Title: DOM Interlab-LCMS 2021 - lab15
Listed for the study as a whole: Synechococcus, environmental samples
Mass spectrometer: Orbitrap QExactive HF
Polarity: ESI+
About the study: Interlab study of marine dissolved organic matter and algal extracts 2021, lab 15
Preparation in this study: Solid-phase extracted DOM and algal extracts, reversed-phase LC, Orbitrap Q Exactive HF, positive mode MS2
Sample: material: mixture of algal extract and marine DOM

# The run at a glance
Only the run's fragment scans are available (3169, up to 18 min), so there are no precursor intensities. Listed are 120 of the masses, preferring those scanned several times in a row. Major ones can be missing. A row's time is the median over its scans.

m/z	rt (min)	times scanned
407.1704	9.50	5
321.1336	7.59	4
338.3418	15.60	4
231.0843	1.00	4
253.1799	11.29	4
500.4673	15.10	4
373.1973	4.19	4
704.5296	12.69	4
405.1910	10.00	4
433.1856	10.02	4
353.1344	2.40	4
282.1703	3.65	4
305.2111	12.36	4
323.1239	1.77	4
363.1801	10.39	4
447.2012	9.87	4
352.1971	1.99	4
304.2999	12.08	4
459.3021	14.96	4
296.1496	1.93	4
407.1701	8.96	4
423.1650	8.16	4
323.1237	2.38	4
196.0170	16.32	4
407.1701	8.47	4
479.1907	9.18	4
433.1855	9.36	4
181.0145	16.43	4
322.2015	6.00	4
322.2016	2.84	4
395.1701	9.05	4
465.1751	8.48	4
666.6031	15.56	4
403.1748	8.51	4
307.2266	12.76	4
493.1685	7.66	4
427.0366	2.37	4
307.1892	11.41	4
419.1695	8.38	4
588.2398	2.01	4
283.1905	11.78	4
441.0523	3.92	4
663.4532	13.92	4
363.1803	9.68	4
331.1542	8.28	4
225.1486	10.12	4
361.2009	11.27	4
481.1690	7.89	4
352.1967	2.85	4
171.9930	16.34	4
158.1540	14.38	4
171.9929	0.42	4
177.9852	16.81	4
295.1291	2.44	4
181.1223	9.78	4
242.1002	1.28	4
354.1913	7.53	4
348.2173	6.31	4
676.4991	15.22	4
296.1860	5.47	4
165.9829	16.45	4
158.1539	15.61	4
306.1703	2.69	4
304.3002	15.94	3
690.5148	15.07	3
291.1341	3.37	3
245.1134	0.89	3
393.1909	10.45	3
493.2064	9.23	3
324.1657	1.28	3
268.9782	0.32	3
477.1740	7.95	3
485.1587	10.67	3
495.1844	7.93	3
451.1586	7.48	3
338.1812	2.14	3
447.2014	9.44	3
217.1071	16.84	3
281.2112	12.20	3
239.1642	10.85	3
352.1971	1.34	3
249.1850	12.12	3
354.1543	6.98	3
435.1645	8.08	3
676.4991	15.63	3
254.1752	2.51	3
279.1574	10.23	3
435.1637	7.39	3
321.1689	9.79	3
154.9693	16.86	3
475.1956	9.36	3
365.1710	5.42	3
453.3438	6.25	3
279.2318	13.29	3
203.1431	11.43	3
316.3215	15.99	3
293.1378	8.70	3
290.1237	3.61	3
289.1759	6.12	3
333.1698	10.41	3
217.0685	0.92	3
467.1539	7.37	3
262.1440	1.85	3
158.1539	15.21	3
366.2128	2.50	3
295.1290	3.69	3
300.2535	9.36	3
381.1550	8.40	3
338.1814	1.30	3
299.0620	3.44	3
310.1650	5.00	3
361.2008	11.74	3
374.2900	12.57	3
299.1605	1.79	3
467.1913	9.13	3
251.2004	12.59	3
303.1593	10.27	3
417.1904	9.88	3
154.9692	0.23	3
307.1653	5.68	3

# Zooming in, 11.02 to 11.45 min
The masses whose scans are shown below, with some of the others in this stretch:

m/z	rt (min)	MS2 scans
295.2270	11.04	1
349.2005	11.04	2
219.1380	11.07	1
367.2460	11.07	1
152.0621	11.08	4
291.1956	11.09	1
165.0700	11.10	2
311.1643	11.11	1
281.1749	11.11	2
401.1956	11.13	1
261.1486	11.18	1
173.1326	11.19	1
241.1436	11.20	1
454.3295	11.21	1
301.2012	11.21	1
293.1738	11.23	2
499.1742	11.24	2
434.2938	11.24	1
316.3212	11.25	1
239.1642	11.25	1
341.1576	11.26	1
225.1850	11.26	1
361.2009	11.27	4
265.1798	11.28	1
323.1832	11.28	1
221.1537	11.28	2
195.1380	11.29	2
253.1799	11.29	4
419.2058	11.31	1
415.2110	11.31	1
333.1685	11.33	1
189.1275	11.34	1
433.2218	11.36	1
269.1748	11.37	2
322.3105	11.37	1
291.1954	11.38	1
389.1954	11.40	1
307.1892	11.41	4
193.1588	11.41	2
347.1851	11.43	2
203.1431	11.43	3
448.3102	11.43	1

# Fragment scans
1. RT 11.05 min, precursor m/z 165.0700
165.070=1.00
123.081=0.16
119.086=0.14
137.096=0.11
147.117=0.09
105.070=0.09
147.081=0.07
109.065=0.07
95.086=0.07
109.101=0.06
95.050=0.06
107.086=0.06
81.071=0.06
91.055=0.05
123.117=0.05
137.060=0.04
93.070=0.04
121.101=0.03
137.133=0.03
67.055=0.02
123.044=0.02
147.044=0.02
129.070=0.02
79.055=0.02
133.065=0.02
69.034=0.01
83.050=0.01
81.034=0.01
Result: Small ions: 91.055 C7H7+. Possible markers: 91.055 (benzyl or tropylium).

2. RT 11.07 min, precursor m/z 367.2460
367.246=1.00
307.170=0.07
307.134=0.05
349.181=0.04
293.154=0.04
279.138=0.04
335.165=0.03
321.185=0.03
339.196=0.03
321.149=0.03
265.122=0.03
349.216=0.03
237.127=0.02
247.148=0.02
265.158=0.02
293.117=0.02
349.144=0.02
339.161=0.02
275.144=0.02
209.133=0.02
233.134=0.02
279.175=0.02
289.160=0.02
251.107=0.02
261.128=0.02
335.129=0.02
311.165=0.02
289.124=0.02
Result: No annotation.

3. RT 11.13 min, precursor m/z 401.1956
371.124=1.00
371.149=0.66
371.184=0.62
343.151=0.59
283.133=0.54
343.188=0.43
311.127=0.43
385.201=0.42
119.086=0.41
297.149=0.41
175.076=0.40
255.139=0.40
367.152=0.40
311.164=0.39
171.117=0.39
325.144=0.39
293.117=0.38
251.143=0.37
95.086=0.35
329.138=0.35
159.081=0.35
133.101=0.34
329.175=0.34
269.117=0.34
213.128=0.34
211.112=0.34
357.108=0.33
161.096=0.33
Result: Ion formula probably C23H29O6+.
Peaks:
95.086 C7H11+
119.086 C9H11+
133.101 C10H13+
159.081 C11H11O+
161.096 C11H13O+
171.117 C13H15+
175.076 C11H11O2+
211.112 C15H15O+
213.128 C15H17O+
251.143 C18H19O+
255.139 C17H19O2+
269.117 C17H17O3+
283.133 C18H19O3+
297.149 C19H21O3+
311.164 C20H23O3+ (C3H6O3 lost)
325.144 C20H21O4+ (C3H8O2 lost)
329.175 C20H25O4+ (C3H4O2 lost)
371.149 C21H23O6+ (C2H6 lost)

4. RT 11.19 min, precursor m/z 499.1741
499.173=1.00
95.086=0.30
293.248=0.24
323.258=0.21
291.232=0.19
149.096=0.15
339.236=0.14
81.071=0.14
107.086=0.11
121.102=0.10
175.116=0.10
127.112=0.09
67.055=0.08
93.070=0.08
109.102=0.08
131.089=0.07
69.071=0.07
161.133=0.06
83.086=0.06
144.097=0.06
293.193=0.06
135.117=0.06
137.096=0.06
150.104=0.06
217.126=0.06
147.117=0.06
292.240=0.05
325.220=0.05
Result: Small ions: 161.133 C12H17+, 149.096 C10H13O+, 147.117 C11H15+, 137.096 C9H13O+, 135.117 C10H15+, 127.112 C8H15O+, 121.102 C9H13+, 109.102 C8H13+, 107.086 C8H11+, 95.086 C7H11+, 93.070 C7H9+, 83.086 C6H11+, 81.071 C6H9+.

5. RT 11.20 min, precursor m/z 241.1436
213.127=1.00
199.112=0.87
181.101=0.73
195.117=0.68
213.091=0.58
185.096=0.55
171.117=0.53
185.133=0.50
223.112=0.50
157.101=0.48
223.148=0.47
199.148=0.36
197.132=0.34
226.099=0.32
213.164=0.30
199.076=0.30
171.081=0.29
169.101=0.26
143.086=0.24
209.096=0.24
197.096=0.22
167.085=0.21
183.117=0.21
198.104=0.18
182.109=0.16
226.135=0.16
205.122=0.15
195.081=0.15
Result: Ion formula probably C13H21O4+. This spectrum alone may not be enough to confirm it.

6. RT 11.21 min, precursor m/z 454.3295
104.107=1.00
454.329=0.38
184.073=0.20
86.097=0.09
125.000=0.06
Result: Probably LPC O-14:0, C22H48NO6P, as [M+H]+.
Peaks:
86.097 C5H12N+
104.107 C5H14NO+
125.000 C2H6O4P+
184.073 C5H15NO4P+
454.329 precursor

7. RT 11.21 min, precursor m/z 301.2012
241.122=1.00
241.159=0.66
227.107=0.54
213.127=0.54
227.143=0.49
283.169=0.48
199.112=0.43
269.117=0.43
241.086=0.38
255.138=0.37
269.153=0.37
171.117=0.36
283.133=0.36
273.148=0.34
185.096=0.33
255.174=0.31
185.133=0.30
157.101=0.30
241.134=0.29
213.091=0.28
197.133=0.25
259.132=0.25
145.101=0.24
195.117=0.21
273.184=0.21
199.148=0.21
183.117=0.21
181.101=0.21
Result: Ion formula probably C16H29O5+. This spectrum alone may not be enough to confirm it.

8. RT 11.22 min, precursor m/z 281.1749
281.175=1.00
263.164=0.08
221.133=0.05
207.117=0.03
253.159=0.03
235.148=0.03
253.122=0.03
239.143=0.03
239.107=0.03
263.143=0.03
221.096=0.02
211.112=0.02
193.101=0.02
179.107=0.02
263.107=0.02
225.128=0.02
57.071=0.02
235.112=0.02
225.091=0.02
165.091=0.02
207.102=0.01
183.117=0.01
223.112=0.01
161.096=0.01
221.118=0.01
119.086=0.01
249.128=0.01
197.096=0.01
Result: Ion formula probably C16H25O4+. A better scan would help confirm this.

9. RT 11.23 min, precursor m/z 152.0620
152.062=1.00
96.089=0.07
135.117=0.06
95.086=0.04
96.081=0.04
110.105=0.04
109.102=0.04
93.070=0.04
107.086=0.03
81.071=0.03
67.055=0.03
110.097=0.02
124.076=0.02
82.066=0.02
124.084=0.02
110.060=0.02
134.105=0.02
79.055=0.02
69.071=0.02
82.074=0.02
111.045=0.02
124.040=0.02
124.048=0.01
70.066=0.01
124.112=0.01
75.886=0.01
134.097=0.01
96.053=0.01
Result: Unknown.

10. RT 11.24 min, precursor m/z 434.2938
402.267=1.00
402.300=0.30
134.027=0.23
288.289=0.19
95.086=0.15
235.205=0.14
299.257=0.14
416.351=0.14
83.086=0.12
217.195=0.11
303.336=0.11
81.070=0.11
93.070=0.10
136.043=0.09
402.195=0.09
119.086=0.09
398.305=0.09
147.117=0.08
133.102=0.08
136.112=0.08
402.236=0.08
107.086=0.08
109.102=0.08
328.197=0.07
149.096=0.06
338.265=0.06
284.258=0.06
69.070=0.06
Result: Ion formula probably C22H44NO5S+.

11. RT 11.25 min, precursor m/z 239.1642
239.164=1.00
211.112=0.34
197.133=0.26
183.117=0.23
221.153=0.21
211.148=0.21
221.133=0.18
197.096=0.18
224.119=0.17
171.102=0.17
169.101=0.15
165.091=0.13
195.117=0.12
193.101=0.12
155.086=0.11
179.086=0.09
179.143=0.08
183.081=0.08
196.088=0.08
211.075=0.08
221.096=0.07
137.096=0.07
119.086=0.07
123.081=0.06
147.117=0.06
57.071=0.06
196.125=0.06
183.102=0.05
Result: Ion formula probably C14H23O3+.

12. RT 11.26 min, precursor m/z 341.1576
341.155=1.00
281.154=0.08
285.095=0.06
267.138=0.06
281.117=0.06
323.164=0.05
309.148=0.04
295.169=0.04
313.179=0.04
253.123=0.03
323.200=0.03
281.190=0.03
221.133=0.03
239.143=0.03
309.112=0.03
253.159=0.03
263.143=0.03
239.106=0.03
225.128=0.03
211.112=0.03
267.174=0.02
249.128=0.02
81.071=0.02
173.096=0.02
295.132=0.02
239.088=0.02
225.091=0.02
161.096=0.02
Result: Neutral losses: C4H8 to 285.095. Small ions: 161.096 C11H13O+, 81.071 C6H9+. Candidate ion formulas, none certain: C21H25O2S+, score 0.21.

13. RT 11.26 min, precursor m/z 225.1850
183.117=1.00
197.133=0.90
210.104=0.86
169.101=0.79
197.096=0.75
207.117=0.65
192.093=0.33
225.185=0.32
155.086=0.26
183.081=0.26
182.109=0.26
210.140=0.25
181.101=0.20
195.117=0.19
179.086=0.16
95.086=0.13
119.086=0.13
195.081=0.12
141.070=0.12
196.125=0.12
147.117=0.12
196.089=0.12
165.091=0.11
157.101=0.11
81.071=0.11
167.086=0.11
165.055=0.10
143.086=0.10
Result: Ion formula probably C14H25O2+.

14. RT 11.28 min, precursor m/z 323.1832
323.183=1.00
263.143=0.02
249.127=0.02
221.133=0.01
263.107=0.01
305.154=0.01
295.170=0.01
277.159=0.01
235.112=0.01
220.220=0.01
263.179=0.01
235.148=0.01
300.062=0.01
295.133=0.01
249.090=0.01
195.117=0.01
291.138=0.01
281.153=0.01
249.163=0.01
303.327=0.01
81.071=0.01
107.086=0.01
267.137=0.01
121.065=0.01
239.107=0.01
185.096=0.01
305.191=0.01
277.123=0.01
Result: Reads as calcium adduct ion (CaC16H31N2S+).

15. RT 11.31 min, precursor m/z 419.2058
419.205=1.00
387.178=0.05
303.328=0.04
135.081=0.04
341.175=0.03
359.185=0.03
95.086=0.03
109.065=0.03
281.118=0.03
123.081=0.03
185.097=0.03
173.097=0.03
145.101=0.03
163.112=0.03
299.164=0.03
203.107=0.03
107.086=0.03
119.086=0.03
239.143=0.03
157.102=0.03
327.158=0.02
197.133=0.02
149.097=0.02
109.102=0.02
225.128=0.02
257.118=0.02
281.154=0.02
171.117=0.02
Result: Ion formula C23H31O7+; adduct and structure open. A better scan would help confirm this.
Peaks:
95.086 C7H11+
107.086 C8H11+
109.065 C7H9O+
109.102 C8H13+
119.086 C9H11+
123.081 C8H11O+
135.081 C9H11O+
145.101 C11H13+
149.097 C10H13O+
157.102 C12H13+
163.112 C11H15O+
171.117 C13H15+
173.097 C12H13O+
185.097 C13H13O+
197.133 C15H17+
203.107 C13H15O2+
225.128 C16H17O+
239.143 C17H19O+
257.118 C16H17O3+
281.154 C19H21O2+
341.175 C21H25O4+ (C2H6O3 lost)
419.205 precursor

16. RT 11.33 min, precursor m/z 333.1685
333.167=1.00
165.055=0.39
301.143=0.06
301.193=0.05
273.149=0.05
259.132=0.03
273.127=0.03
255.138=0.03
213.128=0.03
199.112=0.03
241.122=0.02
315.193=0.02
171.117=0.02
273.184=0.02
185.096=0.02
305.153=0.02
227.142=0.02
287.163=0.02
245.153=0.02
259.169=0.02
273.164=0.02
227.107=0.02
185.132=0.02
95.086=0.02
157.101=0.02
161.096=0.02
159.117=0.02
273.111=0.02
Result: Neutral losses: CH4O to 301.143, C2H4O2 to 273.149. Small ions: 171.117 C13H15+.

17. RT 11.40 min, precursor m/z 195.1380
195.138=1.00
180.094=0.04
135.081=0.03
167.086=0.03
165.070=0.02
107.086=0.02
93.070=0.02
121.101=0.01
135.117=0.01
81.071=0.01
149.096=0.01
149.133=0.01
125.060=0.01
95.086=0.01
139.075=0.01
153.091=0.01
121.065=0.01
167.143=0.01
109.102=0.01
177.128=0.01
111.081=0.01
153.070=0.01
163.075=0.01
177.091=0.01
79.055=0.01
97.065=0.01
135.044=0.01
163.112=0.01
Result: Ion formula C12H19O2+; adduct and structure open.
Peaks:
79.055 C6H7+
81.071 C6H9+
93.070 C7H9+
95.086 C7H11+
97.065 C6H9O+ (C6H10O lost)
107.086 C8H11+ (C4H8O2 lost)
109.102 C8H13+ (C4H6O2 lost)
111.081 C7H11O+ (C5H8O lost)
121.065 C8H9O+ (C4H10O lost)
121.101 C9H13+ (C3H6O2 lost)
125.060 C7H9O2+ (C5H10 lost)
135.081 C9H11O+ (C3H8O lost)
135.117 C10H15+ (C2H4O2 lost)
139.075 C8H11O2+ (C4H8 lost)
149.096 C10H13O+ (C2H6O lost)
149.133 C11H17+ (CH2O2 lost)
153.091 C9H13O2+ (C3H6 lost)
163.112 C11H15O+ (CH4O lost)
167.143 C11H19O+ (CO lost)
177.128 C12H17O+ (H2O lost)
195.138 precursor

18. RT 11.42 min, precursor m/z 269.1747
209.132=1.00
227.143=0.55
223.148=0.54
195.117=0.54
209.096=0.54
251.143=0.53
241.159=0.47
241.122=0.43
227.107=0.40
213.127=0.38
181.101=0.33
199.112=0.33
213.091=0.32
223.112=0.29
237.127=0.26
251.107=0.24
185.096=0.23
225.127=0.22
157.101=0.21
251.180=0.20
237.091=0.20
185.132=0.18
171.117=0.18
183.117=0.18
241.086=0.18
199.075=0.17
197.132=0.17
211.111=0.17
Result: Ion formula probably C15H25O4+. This spectrum alone may not be enough to confirm it.

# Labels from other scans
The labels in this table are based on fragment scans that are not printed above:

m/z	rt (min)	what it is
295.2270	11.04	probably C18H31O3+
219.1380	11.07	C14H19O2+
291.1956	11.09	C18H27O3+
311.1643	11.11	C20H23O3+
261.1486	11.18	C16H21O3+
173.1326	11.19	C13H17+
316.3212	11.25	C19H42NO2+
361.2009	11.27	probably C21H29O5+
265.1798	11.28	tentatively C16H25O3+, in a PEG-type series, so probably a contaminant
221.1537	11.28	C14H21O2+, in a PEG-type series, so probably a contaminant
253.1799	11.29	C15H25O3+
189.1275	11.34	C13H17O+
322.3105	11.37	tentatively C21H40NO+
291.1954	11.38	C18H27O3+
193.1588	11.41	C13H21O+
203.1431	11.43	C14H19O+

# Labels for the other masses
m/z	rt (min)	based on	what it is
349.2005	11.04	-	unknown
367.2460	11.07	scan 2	unknown
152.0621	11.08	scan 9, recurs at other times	unknown (perhaps background, or a peak's tail)
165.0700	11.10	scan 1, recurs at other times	unknown (perhaps background, or a peak's tail)
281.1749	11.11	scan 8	tentatively C16H25O4+
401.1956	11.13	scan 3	tentatively C23H29O6+
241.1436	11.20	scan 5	tentatively C13H21O4+
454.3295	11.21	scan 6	likely LPC O-14:0, C22H48NO6P [M+H]+
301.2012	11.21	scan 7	tentatively C16H29O5+
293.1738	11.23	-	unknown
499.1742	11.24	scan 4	unknown
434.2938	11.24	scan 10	tentatively C22H44NO5S+
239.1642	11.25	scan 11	tentatively C14H23O3+
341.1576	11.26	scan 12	unknown
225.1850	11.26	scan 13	tentatively C14H25O2+
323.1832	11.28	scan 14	probably a calcium adduct ion
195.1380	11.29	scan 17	C12H19O2+
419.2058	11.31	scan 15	probably C23H31O7+
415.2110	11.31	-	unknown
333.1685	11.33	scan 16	unknown
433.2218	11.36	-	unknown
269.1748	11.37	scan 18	tentatively C15H25O4+
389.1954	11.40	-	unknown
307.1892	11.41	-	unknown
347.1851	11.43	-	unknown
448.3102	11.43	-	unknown